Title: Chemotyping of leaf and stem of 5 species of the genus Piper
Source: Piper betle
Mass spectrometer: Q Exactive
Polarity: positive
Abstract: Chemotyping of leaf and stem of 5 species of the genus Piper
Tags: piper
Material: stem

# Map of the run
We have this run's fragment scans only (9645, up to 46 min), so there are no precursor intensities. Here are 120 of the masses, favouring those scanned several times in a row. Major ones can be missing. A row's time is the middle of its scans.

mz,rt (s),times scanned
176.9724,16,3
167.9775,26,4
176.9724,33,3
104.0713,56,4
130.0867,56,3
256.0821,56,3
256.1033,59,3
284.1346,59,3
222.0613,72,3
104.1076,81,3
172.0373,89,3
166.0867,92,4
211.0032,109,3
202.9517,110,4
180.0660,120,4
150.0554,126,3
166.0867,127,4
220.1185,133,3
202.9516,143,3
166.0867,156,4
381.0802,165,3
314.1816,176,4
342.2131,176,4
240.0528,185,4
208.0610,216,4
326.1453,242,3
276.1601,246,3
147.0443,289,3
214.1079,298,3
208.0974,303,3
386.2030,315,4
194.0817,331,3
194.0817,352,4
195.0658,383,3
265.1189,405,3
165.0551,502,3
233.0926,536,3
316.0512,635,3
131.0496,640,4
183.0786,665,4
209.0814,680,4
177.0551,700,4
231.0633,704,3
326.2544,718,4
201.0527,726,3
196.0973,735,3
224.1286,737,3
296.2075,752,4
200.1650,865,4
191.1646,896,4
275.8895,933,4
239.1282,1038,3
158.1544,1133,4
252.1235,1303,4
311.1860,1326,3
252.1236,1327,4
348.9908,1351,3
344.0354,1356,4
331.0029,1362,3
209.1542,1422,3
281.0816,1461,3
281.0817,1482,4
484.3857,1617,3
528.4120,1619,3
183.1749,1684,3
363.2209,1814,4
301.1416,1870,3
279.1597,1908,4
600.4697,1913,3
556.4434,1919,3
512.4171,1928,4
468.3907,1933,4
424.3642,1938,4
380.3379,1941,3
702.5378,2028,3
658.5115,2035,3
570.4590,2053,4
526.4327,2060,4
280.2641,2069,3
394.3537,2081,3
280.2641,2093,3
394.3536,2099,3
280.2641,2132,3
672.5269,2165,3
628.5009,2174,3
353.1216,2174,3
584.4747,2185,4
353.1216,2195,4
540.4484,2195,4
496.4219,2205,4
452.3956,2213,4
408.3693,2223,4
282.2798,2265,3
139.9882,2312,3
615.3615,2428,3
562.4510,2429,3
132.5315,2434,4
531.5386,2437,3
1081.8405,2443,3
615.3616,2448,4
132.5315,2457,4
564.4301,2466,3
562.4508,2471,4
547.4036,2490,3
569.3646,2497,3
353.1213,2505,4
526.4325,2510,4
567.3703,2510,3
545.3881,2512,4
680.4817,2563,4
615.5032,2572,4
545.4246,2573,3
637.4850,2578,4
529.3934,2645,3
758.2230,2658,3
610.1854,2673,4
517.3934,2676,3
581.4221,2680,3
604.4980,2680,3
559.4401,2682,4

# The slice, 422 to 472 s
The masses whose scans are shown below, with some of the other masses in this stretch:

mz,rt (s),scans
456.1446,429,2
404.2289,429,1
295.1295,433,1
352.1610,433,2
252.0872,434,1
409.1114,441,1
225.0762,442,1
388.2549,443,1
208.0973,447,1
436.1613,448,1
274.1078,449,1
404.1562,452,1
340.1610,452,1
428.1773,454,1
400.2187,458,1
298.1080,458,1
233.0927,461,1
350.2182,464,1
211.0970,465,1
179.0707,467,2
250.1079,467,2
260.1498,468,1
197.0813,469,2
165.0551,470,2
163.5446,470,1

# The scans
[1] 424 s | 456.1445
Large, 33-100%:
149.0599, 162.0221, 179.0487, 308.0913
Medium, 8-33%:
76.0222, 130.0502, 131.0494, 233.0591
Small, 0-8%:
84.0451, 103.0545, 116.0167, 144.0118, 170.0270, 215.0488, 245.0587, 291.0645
Likely formula C19H25N3O8S ([M+H]+, ion C19H26N3O8S+). Class: Carboxylic acids and derivatives.
Peaks: m/z 76.0222 C2H6NS+; m/z 84.0451 C4H6NO+; m/z 130.0502 C5H8NO3+; m/z 131.0494 C9H7O+; m/z 144.0118 C5H6NO2S+; m/z 149.0599 C9H9O2+; m/z 162.0221 C5H8NO3S+; m/z 233.0591 C8H13N2O4S+; m/z 308.0913 C10H18N3O6S+
Candidates for C19H25N3O8S [M+H]+, with the chance of each: NC(CCC(=O)NC(CSC(CC=O)c1ccccc1O)C(=O)NCC(=O)O)C(=O)O (31%); O=C(O)CNC(=O)C(CS)NC(=O)CCC(NC(Cc1ccccc1)C(=O)O)C(=O)O (8%); other (61%)

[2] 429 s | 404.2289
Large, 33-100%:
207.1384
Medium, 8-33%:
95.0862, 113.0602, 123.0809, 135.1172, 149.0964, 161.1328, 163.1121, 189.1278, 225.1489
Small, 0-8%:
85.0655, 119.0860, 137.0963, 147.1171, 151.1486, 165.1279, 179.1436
Likely formula C19H30O8 ([M+NH4]+, ion C19H34NO8+).
Peaks: m/z 85.0655 C5H9O+; m/z 95.0862 C7H11+; m/z 113.0602 C6H9O2+; m/z 119.0860 C9H11+; m/z 123.0809 C8H11O+; m/z 135.1172 C10H15+; m/z 149.0964 C10H13O+; m/z 151.1486 C11H19+; m/z 161.1328 C12H17+; m/z 163.1121 C11H15O+; m/z 165.1279 C11H17O+; m/z 189.1278 C13H17O+; m/z 207.1384 C13H19O2+; m/z 225.1489 C13H21O3+

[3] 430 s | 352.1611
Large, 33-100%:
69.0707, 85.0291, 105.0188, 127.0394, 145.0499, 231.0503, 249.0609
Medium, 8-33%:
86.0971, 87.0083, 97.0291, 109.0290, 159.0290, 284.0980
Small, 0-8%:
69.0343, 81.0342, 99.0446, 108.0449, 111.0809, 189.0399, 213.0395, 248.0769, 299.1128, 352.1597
Likely formula C14H22O9 ([M+NH4]+, ion C14H26NO9+).
Peaks: m/z 69.0343 C4H5O+; m/z 69.0707 C5H9+; m/z 85.0291 C4H5O2+; m/z 87.0083 C3H3O3+; m/z 97.0291 C5H5O2+; m/z 99.0446 C5H7O2+; m/z 105.0188 C3H5O4+; m/z 109.0290 C6H5O2+; m/z 127.0394 C6H7O3+; m/z 145.0499 C6H9O4+; m/z 159.0290 C6H7O5+; m/z 249.0609 C9H13O8+; m/z 284.0980 C9H18NO9+; m/z 352.1597 C14H26NO9+ precursor
Candidates for C14H22O9 [M+NH4]+, with the chance of each: CC(C)=CCOC1OC(COC(=O)CC(=O)O)C(O)C(O)C1O (in silico) (10%); C=CC(C)(C)OC1OC(COC(=O)CC(=O)O)C(O)C(O)C1O (in silico) (4%); other (86%)

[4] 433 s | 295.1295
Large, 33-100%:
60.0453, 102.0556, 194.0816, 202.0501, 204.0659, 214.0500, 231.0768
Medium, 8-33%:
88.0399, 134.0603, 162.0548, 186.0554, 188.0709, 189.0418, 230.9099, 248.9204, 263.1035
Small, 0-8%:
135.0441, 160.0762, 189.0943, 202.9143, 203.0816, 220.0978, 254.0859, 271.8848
Likely formula C14H18N2O5 ([M+H]+, ion C14H19N2O5+).
Peaks: m/z 60.0453 C2H6NO+; m/z 88.0399 C3H6NO2+; m/z 102.0556 C4H8NO2+; m/z 134.0603 C8H8NO+; m/z 162.0548 C9H8NO2+; m/z 186.0554 C11H8NO2+; m/z 188.0709 C11H10NO2+; m/z 194.0816 C10H12NO3+; m/z 202.0501 C11H8NO3+; m/z 204.0659 C11H10NO3+; m/z 214.0500 C12H8NO3+; m/z 231.0768 C12H11N2O3+; m/z 263.1035 C13H15N2O4+

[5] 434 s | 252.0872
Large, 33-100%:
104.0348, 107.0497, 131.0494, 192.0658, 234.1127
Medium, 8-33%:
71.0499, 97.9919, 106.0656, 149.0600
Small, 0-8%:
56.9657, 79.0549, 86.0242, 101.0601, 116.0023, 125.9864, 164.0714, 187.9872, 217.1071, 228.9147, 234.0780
Likely formula C12H13NO5 ([M+H]+, ion C12H14NO5+).
Peaks: m/z 71.0499 C4H7O+; m/z 101.0601 C5H9O2+; m/z 104.0348 C3H6NO3+; m/z 106.0656 C7H8N+; m/z 107.0497 C7H7O+; m/z 131.0494 C9H7O+; m/z 149.0600 C9H9O2+; m/z 164.0714 C9H10NO2+; m/z 192.0658 C10H10NO3+
Candidates for C12H13NO5 [M+H]+, with the chance of each: O=C(O)CC(=O)NC(CC(=O)O)c1ccccc1 (in silico) (21%); other (79%)

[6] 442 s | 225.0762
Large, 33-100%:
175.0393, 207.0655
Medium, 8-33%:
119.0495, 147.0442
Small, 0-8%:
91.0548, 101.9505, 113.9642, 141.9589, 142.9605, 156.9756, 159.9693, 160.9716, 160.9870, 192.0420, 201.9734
Putatively Sinapic acid (C11H12O5, [M+H]+): COc1cc(C=CC(=O)O)cc(OC)c1O A positional isomer or stereoisomer could give the same spectrum. Belongs to Phenylpropanoids and polyketides / Cinnamic acids and derivatives.
Peaks: m/z 91.0548 C7H7+ benzyl/tropylium; m/z 119.0495 C8H7O+; m/z 147.0442 C9H7O2+ coumaroyl acylium; m/z 175.0393 C10H7O3+; m/z 207.0655 C11H11O4+

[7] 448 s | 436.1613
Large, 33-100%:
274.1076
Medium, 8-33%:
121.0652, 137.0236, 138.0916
The ion is C21H26NO9+.
Peaks: m/z 121.0652 C8H9O+; m/z 137.0236 C7H5O3+; m/z 138.0916 C8H12NO+; m/z 274.1076 C15H16NO4+

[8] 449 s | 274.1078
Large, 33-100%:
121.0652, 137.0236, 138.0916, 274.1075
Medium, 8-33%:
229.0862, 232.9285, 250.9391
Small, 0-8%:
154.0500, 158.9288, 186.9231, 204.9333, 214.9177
The ion is C15H16NO4+. May be an in-source fragment.
Peaks: m/z 121.0652 C8H9O+; m/z 137.0236 C7H5O3+; m/z 138.0916 C8H12NO+; m/z 229.0862 C14H13O3+; m/z 274.1075 C15H16NO4+ precursor

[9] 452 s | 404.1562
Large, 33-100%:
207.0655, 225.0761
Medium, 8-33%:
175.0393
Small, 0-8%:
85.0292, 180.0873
Likely formula C17H22O10 ([M+NH4]+, ion C17H26NO10+). Class: Organooxygen compounds.
Peaks: m/z 175.0393 C10H7O3+; m/z 207.0655 C11H11O4+; m/z 225.0761 C11H13O5+
Candidates for C17H22O10 [M+NH4]+, with the chance of each: Sinapic acid O-glucoside, COc1cc(C=CC(=O)O)cc(OC)c1OC1OC(CO)C(O)C(O)C1O (44%); Sinapoylhexoside, COc1cc(C=CC(=O)OC2OC(CO)C(O)C(O)C2O)cc(OC)c1O (40%); other (16%)

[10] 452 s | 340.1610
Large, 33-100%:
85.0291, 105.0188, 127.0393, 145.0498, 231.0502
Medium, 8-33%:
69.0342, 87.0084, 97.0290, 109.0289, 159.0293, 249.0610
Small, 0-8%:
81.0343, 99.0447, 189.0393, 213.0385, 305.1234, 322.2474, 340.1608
Likely formula C13H22O9 ([M+NH4]+, ion C13H26NO9+).
Peaks: m/z 69.0342 C4H5O+; m/z 81.0343 C5H5O+; m/z 85.0291 C4H5O2+; m/z 87.0084 C3H3O3+; m/z 97.0290 C5H5O2+; m/z 99.0447 C5H7O2+; m/z 105.0188 C3H5O4+; m/z 109.0289 C6H5O2+; m/z 127.0393 C6H7O3+; m/z 145.0498 C6H9O4+; m/z 159.0293 C6H7O5+; m/z 305.1234 C13H21O8+; m/z 340.1608 C13H26NO9+ precursor
Candidates for C13H22O9 [M+NH4]+, with the chance of each: CCCCOC1OC(COC(=O)CC(=O)O)C(O)C(O)C1O (in silico) (11%); CC(C)COC1OC(COC(=O)CC(=O)O)C(O)C(O)C1O (in silico) (3%); other (86%)

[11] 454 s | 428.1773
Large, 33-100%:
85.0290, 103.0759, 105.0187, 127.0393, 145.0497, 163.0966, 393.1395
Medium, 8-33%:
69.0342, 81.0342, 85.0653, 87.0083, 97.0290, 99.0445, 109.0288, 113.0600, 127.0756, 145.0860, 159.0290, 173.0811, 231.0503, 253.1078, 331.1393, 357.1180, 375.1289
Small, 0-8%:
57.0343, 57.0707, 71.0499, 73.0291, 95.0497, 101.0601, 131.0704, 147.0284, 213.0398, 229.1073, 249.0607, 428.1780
Likely formula C16H26O12 ([M+NH4]+, ion C16H30NO12+).
Peaks: m/z 57.0707 C4H9+; m/z 69.0342 C4H5O+; m/z 81.0342 C5H5O+; m/z 85.0290 C4H5O2+; m/z 85.0653 C5H9O+; m/z 87.0083 C3H3O3+; m/z 95.0497 C6H7O+; m/z 97.0290 C5H5O2+; m/z 99.0445 C5H7O2+; m/z 103.0759 C5H11O2+; m/z 105.0187 C3H5O4+; m/z 109.0288 C6H5O2+; m/z 113.0600 C6H9O2+; m/z 127.0393 C6H7O3+; m/z 127.0756 C7H11O2+; m/z 131.0704 C6H11O3+; m/z 145.0497 C6H9O4+; m/z 145.0860 C7H13O3+; m/z 159.0290 C6H7O5+; m/z 163.0966 C7H15O4+; m/z 173.0811 C8H13O4+; m/z 229.1073 C11H17O5+; m/z 231.0503 C9H11O7+; m/z 249.0607 C9H13O8+; m/z 253.1078 C13H17O5+; m/z 331.1393 C15H23O8+; m/z 357.1180 C16H21O9+; m/z 375.1289 C16H23O10+; m/z 393.1395 C16H25O11+; m/z 428.1780 C16H30NO12+ precursor

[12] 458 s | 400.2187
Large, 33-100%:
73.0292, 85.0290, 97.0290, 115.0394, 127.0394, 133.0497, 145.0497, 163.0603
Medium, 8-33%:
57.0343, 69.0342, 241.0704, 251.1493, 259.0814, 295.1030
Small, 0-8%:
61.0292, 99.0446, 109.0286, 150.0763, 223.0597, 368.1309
Likely formula C16H30O10 ([M+NH4]+, ion C16H34NO10+). Class: Fatty Acyls.
Peaks: m/z 57.0343 C3H5O+; m/z 61.0292 C2H5O2+; m/z 69.0342 C4H5O+; m/z 73.0292 C3H5O2+; m/z 85.0290 C4H5O2+; m/z 97.0290 C5H5O2+; m/z 109.0286 C6H5O2+; m/z 115.0394 C5H7O3+; m/z 127.0394 C6H7O3+; m/z 133.0497 C5H9O4+; m/z 145.0497 C6H9O4+; m/z 150.0763 C5H12NO4+; m/z 163.0603 C6H11O5+; m/z 251.1493 C11H23O6+
Candidates for C16H30O10 [M+NH4]+, with the chance of each: CC(C)CCOC1OC(COC2OCC(O)C(O)C2O)C(O)C(O)C1O (10%); CCCCCOC1OC(COC2OCC(O)C(O)C2O)C(O)C(O)C1O (in silico) (8%); other (82%)

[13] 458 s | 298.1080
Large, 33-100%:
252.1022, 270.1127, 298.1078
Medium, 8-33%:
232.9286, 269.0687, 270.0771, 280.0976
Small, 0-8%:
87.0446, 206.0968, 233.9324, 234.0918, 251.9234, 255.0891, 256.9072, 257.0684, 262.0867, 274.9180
The ion is C17H16NO4+.
Peaks: m/z 234.0918 C16H12NO+; m/z 252.1022 C16H14NO2+; m/z 262.0867 C17H12NO2+; m/z 269.0687 C15H11NO4+•; m/z 270.0771 C15H12NO4+; m/z 270.1127 C16H16NO3+; m/z 280.0976 C17H14NO3+; m/z 298.1078 C17H16NO4+ precursor

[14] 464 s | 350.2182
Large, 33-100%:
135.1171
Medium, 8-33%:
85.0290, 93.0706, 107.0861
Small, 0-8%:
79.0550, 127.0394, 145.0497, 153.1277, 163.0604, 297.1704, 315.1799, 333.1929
Likely formula C16H28O7 ([M+NH4]+, ion C16H32NO7+). Class: Prenol lipids.
Peaks: m/z 85.0290 C4H5O2+; m/z 93.0706 C7H9+; m/z 107.0861 C8H11+; m/z 135.1171 C10H15+; m/z 145.0497 C6H9O4+; m/z 153.1277 C10H17O+
Candidates for C16H28O7 [M+NH4]+, with the chance of each: CC(C)C1(OC2OC(CO)C(O)C(O)C2O)CC=C(CO)CC1 (5%); CC(C)=CCC(O)C(C)=CCOC1OC(CO)C(O)C(O)C1O (5%); other (90%)

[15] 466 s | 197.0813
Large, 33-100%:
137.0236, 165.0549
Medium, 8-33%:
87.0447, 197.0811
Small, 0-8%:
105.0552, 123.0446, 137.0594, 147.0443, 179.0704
Likely formula C10H12O4 ([M+H]+, ion C10H13O4+). Class: Organooxygen compounds.
Peaks: m/z 87.0447 C4H7O2+; m/z 123.0446 C7H7O2+; m/z 137.0236 C7H5O3+; m/z 147.0443 C9H7O2+; m/z 165.0549 C9H9O3+; m/z 197.0811 C10H13O4+ precursor
Candidates for C10H12O4 [M+H]+, with the chance of each: COCCC(=O)c1ccc(O)cc1O (in silico) (13%); 1-(furan-3-yl)-5-methoxypentane-1,3-dione, COCCC(=O)CC(=O)c1ccoc1 (5%); 1-(3,4-dihydroxyphenyl)-3-methoxypropan-1-one, COCCC(=O)c1ccc(O)c(O)c1 (4%); other (78%)

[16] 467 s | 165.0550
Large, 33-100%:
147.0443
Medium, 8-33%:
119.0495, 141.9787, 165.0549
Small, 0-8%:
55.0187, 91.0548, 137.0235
The ion is C9H9O3+. Class: Cinnamic acids and derivatives. May be an in-source fragment.
Peaks: m/z 55.0187 C3H3O+; m/z 91.0548 C7H7+; m/z 119.0495 C8H7O+; m/z 147.0443 C9H7O2+; m/z 165.0549 C9H9O3+ precursor

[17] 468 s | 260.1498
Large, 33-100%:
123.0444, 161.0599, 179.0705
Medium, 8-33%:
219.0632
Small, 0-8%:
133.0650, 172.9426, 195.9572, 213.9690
Ion formula probably C12H22NO5+.
Peaks: m/z 123.0444 C7H7O2+; m/z 133.0650 C9H9O+; m/z 161.0599 C10H9O2+; m/z 179.0705 C10H11O3+

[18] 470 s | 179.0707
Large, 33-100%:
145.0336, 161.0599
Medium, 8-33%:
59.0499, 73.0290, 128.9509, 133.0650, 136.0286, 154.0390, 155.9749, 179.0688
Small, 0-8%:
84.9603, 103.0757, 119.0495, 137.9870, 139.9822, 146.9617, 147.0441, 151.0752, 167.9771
Likely formula C10H10O3 ([M+H]+, ion C10H11O3+).
Peaks: m/z 59.0499 C3H7O+; m/z 73.0290 C3H5O2+; m/z 133.0650 C9H9O+; m/z 147.0441 C9H7O2+; m/z 151.0752 C9H11O2+; m/z 161.0599 C10H9O2+; m/z 179.0688 C10H11O3+ precursor

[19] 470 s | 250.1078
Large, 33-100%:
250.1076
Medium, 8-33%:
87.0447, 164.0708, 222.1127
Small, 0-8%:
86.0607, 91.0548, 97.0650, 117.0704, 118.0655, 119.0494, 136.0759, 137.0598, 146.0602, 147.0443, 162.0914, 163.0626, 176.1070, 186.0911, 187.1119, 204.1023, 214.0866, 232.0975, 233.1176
The ion is C13H16NO4+.
Peaks: m/z 86.0607 C4H8NO+; m/z 87.0447 C4H7O2+; m/z 91.0548 C7H7+; m/z 117.0704 C9H9+; m/z 118.0655 C8H8N+; m/z 119.0494 C8H7O+; m/z 136.0759 C8H10NO+; m/z 137.0598 C8H9O2+; m/z 146.0602 C9H8NO+; m/z 147.0443 C9H7O2+; m/z 162.0914 C10H12NO+; m/z 164.0708 C9H10NO2+; m/z 176.1070 C11H14NO+; m/z 204.1023 C12H14NO2+; m/z 222.1127 C12H16NO3+; m/z 232.0975 C13H14NO3+; m/z 250.1076 C13H16NO4+ precursor

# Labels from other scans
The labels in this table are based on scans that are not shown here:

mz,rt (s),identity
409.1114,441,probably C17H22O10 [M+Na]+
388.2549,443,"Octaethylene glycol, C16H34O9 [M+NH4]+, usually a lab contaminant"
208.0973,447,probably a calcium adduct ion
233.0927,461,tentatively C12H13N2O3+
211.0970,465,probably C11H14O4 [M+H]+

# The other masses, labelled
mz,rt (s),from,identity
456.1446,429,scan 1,probably C19H25N3O8S [M+H]+
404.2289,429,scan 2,probably C19H30O8 [M+NH4]+
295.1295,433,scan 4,probably C14H18N2O5 [M+H]+
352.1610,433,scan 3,probably C14H22O9 [M+NH4]+
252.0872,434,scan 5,probably C12H13NO5 [M+H]+
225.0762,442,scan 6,"putatively Sinapic acid, C11H12O5 [M+H]+"
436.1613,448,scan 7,C21H26NO9+
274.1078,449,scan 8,C15H16NO4+
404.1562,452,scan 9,probably C17H22O10 [M+NH4]+
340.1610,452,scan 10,probably C13H22O9 [M+NH4]+
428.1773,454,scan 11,probably C16H26O12 [M+NH4]+
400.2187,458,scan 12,probably C16H30O10 [M+NH4]+
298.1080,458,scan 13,C17H16NO4+
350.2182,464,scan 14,probably C16H28O7 [M+NH4]+
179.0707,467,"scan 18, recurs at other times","probably C10H10O3 [M+H]+ (perhaps background, or a peak's tail)"
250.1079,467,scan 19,C13H16NO4+
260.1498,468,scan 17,tentatively C12H22NO5+
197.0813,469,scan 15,probably C10H12O4 [M+H]+
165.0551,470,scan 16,C9H9O3+
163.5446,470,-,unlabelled